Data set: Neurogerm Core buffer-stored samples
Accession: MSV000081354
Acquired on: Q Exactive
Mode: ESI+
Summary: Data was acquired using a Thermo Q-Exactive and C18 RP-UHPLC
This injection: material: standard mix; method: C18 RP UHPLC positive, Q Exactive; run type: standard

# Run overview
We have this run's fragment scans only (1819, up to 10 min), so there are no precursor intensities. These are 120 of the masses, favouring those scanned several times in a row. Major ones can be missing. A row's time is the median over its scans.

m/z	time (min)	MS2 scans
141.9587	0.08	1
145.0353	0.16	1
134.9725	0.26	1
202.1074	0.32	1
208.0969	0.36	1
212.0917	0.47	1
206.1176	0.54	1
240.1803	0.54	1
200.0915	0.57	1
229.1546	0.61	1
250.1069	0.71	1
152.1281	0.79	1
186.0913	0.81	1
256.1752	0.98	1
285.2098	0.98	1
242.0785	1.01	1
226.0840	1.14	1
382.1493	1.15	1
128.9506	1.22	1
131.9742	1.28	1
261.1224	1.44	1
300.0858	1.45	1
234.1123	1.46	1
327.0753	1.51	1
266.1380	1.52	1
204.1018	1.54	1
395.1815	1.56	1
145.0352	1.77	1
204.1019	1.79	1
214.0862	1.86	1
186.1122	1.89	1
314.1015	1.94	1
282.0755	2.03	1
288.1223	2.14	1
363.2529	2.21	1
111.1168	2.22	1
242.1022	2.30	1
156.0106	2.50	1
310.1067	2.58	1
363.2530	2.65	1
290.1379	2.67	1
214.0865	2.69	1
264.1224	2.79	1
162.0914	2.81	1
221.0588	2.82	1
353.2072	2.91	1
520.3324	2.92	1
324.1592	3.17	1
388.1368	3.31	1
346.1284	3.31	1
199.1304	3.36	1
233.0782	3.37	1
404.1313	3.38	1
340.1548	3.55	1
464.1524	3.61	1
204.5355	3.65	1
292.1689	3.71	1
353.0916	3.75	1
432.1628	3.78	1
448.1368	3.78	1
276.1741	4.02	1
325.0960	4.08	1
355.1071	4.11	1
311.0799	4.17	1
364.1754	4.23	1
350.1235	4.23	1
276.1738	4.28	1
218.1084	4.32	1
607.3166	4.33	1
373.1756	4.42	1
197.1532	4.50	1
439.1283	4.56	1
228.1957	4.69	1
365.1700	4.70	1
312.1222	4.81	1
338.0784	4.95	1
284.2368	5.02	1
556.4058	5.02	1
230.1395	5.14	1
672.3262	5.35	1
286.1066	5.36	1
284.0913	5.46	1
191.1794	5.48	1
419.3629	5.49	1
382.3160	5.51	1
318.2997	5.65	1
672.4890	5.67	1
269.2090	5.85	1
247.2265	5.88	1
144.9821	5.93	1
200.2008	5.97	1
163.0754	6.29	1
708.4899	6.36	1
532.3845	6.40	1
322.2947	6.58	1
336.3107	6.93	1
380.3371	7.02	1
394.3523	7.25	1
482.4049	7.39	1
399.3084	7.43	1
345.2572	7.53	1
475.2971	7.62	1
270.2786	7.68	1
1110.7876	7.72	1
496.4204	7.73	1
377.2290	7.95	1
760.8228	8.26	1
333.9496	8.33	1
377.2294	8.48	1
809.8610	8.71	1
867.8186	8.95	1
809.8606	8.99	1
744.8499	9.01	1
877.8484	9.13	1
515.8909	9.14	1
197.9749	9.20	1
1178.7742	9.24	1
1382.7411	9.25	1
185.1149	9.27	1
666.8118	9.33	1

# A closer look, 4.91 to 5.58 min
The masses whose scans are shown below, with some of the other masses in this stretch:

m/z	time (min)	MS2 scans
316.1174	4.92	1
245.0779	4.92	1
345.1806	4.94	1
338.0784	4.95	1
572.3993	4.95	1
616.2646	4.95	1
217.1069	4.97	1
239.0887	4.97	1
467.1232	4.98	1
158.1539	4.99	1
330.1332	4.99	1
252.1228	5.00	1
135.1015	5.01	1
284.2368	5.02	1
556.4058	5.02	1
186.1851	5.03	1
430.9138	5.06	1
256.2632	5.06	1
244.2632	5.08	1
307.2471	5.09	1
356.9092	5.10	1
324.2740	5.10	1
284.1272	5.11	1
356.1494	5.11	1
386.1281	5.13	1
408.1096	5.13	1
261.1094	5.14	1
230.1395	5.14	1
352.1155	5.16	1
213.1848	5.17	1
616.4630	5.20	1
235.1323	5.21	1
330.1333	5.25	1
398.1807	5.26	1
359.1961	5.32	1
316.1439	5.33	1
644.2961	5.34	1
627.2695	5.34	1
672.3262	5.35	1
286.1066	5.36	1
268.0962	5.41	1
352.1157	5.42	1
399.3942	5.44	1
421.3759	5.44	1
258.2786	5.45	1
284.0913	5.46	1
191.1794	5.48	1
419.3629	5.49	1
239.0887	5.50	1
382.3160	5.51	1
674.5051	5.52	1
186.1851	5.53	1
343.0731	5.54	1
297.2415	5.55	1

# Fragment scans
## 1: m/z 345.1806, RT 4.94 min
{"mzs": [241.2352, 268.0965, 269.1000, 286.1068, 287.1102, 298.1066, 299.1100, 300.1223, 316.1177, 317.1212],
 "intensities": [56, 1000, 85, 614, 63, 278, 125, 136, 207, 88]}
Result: Tentative composition C19H25N2O4+. Estimated probability 0.86.
Ranked candidates for C19H21NO4 [M+NH4]+: CC(C)OC(=O)c1cc2cc3c4c(c2oc1=O)CCCN4CCC3: 0.43; something else: 0.57
Peak assignments: 268.0965: C16H14NO3+; 286.1068: C16H16NO4+ loss of C3H9N; 300.1223: C17H18NO4+ loss of C2H7N

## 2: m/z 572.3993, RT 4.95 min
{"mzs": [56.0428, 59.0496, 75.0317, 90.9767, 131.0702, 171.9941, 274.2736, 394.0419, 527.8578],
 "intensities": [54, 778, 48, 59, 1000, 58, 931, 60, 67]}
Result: Composition C27H58NO11+; not identified further. A better scan would help confirm this. Estimated probability 0.97.
Peak assignments: 59.0496: C3H7O+; 131.0702: C6H11O3+; 274.2736: C16H36NO2+

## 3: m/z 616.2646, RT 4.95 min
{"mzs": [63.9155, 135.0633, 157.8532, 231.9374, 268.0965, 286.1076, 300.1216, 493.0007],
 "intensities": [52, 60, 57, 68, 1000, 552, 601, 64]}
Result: Tentative composition C34H38N3O8+. This ion alone may not settle the call. Estimated probability 0.59.
Peak assignments: 268.0965: C16H14NO3+; 286.1076: C16H16NO4+; 300.1216: C17H18NO4+

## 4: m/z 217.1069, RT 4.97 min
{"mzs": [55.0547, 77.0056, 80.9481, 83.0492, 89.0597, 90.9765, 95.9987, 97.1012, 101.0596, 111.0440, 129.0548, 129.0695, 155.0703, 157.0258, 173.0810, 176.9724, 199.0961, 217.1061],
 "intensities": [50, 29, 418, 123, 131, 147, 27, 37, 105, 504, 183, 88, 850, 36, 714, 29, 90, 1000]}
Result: C10H17O5+; most likely C10H16O5 as [M+H]+. No structure assigned. Estimated probability 0.77.
Ranked candidates: Lactone G (AA-DEG), O=C1CCCCC(=O)OCCOCCO1 as [M+H]+: 0.29; bis(2-hydroxyethyl) hexanedioate, O=C(CCCCC(=O)OCCO)OCCO as [M+H-H2O]+: 0.05; something else: 0.66
Peak assignments: 55.0547: C4H7+; 83.0492: C5H7O+; 89.0597: C4H9O2+; 97.1012: C7H13+; 101.0596: C5H9O2+; 111.0440: C6H7O2+; 129.0548: C6H9O3+ loss of C4H8O2; 155.0703: C8H11O3+ loss of C2H6O2; 173.0810: C8H13O4+ loss of C2H4O; 199.0961: C10H15O4+ loss of H2O; 217.1061: precursor

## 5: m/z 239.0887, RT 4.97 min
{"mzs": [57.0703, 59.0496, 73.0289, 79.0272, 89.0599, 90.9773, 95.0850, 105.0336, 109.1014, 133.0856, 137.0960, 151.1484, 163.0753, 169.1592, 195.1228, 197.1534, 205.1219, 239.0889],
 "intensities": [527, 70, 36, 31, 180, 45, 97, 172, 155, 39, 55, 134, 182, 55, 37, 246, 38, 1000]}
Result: C10H16NaO5+; most likely C10H16O5 as [M+Na]+. No structure assigned. This ion alone may not settle the call. Estimated probability 0.75.
Peak assignments: 57.0703: C4H9+; 59.0496: C3H7O+; 73.0289: C3H5O2+; 89.0599: C4H9O2+; 95.0850: C7H11+; 105.0336: C7H5O+; 109.1014: C8H13+; 133.0856: C6H13O3+; 137.0960: C9H13O+; 163.0753: C10H11O2+; 239.0889: precursor

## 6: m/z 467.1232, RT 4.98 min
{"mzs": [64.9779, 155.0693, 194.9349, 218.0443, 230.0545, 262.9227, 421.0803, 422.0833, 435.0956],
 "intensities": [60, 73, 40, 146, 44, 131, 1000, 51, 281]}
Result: Mass differences fit CH4O to 435.0956, C2H6O to 421.0803. No formula scored well. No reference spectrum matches.

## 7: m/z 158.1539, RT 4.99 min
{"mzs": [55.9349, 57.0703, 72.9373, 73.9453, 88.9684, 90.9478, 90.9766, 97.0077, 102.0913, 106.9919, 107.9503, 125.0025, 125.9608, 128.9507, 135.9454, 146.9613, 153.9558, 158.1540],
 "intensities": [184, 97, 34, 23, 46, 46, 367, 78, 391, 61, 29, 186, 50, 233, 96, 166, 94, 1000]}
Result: C9H20NO+; most likely C9H19NO as [M+H]+. No structure assigned.

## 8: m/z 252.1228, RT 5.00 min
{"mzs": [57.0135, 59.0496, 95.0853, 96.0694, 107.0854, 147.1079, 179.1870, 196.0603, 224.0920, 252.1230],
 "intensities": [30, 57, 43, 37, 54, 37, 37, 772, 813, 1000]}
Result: Tentatively CCOC(=O)c1cc(C(=O)OCC)c(C)nc1C (C13H17NO4, [M+H]+). Estimated probability 0.68.
Ranked candidates for C13H17NO4 [M+H]+: CCOC(=O)c1cc(C(=O)OCC)c(C)nc1C: 0.68; something else: 0.32
Peak assignments: 59.0496: C3H7O+; 95.0853: C7H11+; 107.0854: C8H11+; 196.0603: C9H10NO4+ loss of C4H8; 224.0920: C11H14NO4+ loss of C2H4; 252.1230: precursor

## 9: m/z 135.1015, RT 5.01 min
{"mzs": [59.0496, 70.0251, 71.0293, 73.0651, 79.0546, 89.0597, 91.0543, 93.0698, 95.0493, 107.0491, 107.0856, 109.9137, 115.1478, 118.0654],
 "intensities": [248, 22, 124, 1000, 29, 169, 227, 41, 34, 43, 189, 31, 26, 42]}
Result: Tentative composition C6H15O3+. This spectrum alone may not be enough to confirm it. Estimated probability 0.78.
Ranked candidates for C6H14O3 [M+H]+: 2-(2-Ethoxyethoxy)ethanol, CCOCCOCCO: 0.25; Diglyme, COCCOCCOC: 0.04; something else: 0.71
Peak assignments: 59.0496: C3H7O+ loss of C3H8O2; 73.0651: C4H9O+ loss of C2H6O2; 89.0597: C4H9O2+ loss of C2H6O

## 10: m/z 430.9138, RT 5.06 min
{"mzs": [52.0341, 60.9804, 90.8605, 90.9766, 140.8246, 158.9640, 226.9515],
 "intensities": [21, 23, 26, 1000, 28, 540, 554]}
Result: Likely salt cluster ion. Estimated probability 0.80.

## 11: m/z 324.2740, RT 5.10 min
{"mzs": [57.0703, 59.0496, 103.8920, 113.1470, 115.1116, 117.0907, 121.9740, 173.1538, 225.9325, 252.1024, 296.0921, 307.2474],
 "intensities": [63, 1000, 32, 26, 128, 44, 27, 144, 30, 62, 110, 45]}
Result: C16H38NO5+; most likely C16H34O5 as [M+NH4]+. No structure assigned. Estimated probability 0.97. Class: Organooxygen compounds.
Peak assignments: 57.0703: C4H9+; 59.0496: C3H7O+; 115.1116: C7H15O+; 117.0907: C6H13O2+; 173.1538: C10H21O2+; 307.2474: C16H35O5+ loss of NH3

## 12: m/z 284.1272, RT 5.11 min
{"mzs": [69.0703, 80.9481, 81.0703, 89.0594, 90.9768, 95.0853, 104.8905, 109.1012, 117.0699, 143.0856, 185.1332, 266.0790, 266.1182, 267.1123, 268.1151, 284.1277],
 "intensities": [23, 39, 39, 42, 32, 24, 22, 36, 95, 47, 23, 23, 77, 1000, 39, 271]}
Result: Tentative composition C17H18NO3+. This spectrum alone may not be enough to confirm it. Much of the strong signal is not assigned to this ion.

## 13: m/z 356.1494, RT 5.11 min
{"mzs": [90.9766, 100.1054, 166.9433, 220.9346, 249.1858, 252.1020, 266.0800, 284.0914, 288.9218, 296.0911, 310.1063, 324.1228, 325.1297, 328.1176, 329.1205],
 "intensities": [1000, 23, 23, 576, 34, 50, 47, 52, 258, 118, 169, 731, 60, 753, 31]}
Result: Tentative composition C20H22NO5+. Much of the strong signal is not assigned to this ion.

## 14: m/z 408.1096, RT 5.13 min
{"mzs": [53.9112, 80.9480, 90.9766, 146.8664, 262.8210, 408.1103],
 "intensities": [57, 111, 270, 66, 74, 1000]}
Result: Composition C18H19N5NaO3S+; not identified further. This ion alone may not settle the call.

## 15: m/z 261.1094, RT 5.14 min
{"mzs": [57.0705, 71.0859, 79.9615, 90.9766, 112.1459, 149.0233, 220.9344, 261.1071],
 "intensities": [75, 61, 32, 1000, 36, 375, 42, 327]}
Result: Likely inorganic or metal-containing ion. Estimated probability 0.80.

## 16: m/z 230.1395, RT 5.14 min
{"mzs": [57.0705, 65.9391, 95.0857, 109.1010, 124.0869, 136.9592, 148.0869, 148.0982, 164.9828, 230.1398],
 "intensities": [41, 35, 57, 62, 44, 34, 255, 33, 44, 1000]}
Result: C12H16N5+; most likely C12H15N5 as [M+H]+. No structure assigned. A better scan would help confirm this. Estimated probability 0.77.
Peak assignments: 57.0705: C4H9+; 95.0857: C7H11+; 109.1010: C8H13+; 124.0869: C6H10N3+; 148.0869: C8H10N3+ loss of C4H6N2; 230.1398: precursor

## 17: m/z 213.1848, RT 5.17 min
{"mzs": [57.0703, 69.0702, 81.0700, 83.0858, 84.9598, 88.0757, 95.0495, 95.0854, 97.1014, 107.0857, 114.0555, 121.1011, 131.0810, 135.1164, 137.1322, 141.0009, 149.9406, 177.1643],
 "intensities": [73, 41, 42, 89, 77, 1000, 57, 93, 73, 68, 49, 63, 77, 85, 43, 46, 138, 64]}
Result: C13H25O2+; most likely C13H24O2 as [M+H]+. No structure assigned.

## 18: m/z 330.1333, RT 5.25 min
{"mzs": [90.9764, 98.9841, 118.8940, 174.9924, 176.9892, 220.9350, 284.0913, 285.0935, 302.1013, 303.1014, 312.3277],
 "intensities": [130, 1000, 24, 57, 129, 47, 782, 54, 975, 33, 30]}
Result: C18H20NO5+; most likely C18H19NO5 as [M+H]+. No structure assigned. Estimated probability 0.95.
Peak assignments: 284.0913: C16H14NO4+ loss of C2H6O; 302.1013: C16H16NO5+ loss of C2H4

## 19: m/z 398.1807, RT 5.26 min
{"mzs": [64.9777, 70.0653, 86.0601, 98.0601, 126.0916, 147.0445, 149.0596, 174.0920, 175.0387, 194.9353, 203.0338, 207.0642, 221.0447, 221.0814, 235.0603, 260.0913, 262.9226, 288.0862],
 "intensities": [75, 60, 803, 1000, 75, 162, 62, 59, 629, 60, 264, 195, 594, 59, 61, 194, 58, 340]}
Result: Ranked ion formulas (unconfirmed): C19H28NO8+ 0.52. Assuming C19H28NO8+: peaks explained: 235.0603 C12H11O5+, 221.0814 C12H13O4+, 221.0447 C11H9O5+, 207.0642 C11H11O4+, 203.0338 C11H7O4+, 175.0387 C10H7O3+, 174.0920 C11H12NO+, 149.0596 C9H9O2+, 147.0445 C9H7O2+. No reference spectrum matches.

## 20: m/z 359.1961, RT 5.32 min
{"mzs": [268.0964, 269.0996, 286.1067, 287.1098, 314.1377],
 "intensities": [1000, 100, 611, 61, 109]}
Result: Tentative composition C20H27N2O4+. Much of the strong signal is not assigned to this ion.

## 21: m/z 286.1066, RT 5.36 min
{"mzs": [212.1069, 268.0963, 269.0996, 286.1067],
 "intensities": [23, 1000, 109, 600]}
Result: [M+H]+ of C16H15NO4, probably Coumarin 343, O=C(O)c1cc2cc3c4c(c2oc1=O)CCCN4CCC3. Estimated probability 0.82. Class: Coumarins and derivatives.
Ranked candidates for C16H15NO4 [M+H]+: Coumarin 343, O=C(O)c1cc2cc3c4c(c2oc1=O)CCCN4CCC3: 0.82; something else: 0.18
Peak assignments: 268.0963: C16H14NO3+ loss of H2O; 286.1067: precursor

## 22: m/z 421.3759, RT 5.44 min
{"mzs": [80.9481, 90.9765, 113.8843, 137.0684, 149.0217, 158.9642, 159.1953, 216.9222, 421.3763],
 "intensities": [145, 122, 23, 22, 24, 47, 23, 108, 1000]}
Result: Composition C24H50N2NaO2+; not identified further. This ion alone may not settle the call.

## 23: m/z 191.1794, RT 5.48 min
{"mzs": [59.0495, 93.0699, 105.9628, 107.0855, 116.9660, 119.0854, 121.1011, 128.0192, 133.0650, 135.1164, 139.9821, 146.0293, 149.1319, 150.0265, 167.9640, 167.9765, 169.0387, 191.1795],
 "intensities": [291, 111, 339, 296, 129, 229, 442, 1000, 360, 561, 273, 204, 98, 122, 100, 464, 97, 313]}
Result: Tentative composition C14H23+. Much of the strong signal is not assigned to this ion.

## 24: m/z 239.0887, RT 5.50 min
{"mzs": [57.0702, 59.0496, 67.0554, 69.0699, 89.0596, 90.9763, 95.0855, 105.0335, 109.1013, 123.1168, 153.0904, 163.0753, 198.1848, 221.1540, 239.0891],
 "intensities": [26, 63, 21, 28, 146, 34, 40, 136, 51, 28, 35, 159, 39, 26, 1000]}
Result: [M+Na]+ of C10H16O5, probably Lactone G (AA-DEG), O=C1CCCCC(=O)OCCOCCO1. This ion alone may not settle the call. Estimated probability 0.77.
Peak assignments: 57.0702: C4H9+; 59.0496: C3H7O+; 67.0554: C5H7+; 69.0699: C5H9+; 89.0596: C4H9O2+; 95.0855: C7H11+; 105.0335: C7H5O+; 109.1013: C8H13+; 153.0904: C9H13O2+ loss of CH3NaO3; 163.0753: C10H11O2+; 239.0891: precursor

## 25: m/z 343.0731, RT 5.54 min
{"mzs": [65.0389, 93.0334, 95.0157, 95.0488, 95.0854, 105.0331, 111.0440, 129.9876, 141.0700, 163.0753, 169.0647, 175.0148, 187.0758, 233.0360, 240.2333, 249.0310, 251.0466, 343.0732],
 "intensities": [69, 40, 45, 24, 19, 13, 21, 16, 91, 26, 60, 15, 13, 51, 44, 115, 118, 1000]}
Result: Tentative composition C18H16O5P+. Estimated probability 0.61.
Peak assignments: 65.0389: C5H5+; 93.0334: C6H5O+; 95.0488: C6H7O+; 105.0331: C7H5O+; 111.0440: C6H7O2+; 141.0700: C11H9+; 163.0753: C10H11O2+; 169.0647: C12H9O+; 175.0148: C6H8O4P+; 187.0758: C12H11O2+; 233.0360: C12H10O3P+; 249.0310: C12H10O4P+ loss of C6H6O; 251.0466: C12H12O4P+ loss of C6H4O; 343.0732: precursor

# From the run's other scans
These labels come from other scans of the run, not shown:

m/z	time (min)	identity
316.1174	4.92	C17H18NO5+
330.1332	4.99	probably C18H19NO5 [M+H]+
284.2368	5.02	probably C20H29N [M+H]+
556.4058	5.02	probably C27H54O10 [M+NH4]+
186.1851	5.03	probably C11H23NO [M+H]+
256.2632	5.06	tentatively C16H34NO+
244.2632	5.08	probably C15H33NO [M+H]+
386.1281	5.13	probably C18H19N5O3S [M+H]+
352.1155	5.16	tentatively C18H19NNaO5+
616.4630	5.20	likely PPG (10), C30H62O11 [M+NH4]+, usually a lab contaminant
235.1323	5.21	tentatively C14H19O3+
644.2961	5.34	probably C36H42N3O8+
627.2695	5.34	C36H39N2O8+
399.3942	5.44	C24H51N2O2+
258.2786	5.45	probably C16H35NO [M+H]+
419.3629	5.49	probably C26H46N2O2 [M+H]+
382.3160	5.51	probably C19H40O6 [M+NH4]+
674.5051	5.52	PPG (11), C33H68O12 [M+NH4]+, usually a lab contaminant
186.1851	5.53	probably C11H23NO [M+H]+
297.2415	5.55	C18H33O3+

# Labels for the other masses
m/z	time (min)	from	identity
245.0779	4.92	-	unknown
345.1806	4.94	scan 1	tentatively C19H25N2O4+
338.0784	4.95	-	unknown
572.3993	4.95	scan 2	probably C27H58NO11+
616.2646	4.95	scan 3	tentatively C34H38N3O8+
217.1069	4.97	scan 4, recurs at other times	probably C10H16O5 [M+H]+ (perhaps background, or a peak's tail)
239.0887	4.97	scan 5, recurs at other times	probably C10H16O5 [M+Na]+ (perhaps background, or a peak's tail)
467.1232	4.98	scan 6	unknown
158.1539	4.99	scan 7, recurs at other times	probably C9H19NO [M+H]+ (perhaps background, or a peak's tail)
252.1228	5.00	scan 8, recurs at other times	tentatively CCOC(=O)c1cc(C(=O)OCC)c(C)nc1C, C13H17NO4 [M+H]+ (perhaps background, or a peak's tail)
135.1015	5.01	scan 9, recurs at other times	tentatively C6H15O3+ (perhaps background, or a peak's tail)
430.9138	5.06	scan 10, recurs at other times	probably a salt cluster ion (perhaps background, or a peak's tail)
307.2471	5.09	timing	probably [M+H]+ of the molecule that gives 324.2740 (C16H34O5)
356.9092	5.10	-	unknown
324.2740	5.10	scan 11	probably C16H34O5 [M+NH4]+
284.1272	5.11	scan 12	tentatively C17H18NO3+ (the spectrum may be mixed)
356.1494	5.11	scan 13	tentatively C20H22NO5+ (the spectrum may be mixed)
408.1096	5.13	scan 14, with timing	probably [M+Na]+ of the molecule that gives 386.1281 (C18H19N5O3S)
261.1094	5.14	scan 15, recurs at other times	probably an inorganic or metal-containing ion (perhaps background, or a peak's tail)
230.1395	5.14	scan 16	probably C12H15N5 [M+H]+
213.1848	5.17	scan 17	probably C13H24O2 [M+H]+
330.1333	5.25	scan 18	probably C18H19NO5 [M+H]+
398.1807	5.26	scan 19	unknown
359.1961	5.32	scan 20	tentatively C20H27N2O4+ (the spectrum may be mixed)
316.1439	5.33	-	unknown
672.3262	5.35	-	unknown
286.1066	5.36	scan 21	likely Coumarin 343, C16H15NO4 [M+H]+, usually a lab contaminant
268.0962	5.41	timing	probably [M+H-H2O]+ of the molecule that gives 286.1066 (likely Coumarin 343), usually a lab contaminant
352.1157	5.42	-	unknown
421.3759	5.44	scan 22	probably C24H50N2NaO2+
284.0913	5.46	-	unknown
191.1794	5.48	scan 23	tentatively C14H23+ (the spectrum may be mixed)
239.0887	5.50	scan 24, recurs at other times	likely Lactone G (AA-DEG), C10H16O5 [M+Na]+, usually a lab contaminant (perhaps background, or a peak's tail)
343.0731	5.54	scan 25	tentatively C18H16O5P+

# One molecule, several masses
- At 5.10 min, 2 masses probably come from one molecule, C16H34O5: 324.2740 [M+NH4]+ and 307.2471 [M+H]+.
- At 5.13 min, 2 masses probably come from one molecule, C18H19N5O3S: 386.1281 [M+H]+ and 408.1096 [M+Na]+.
- At 5.36 min, 2 masses probably come from one molecule, likely Coumarin 343 (C16H15NO4), usually a lab contaminant: 286.1066 [M+H]+ and 268.0962 [M+H-H2O]+.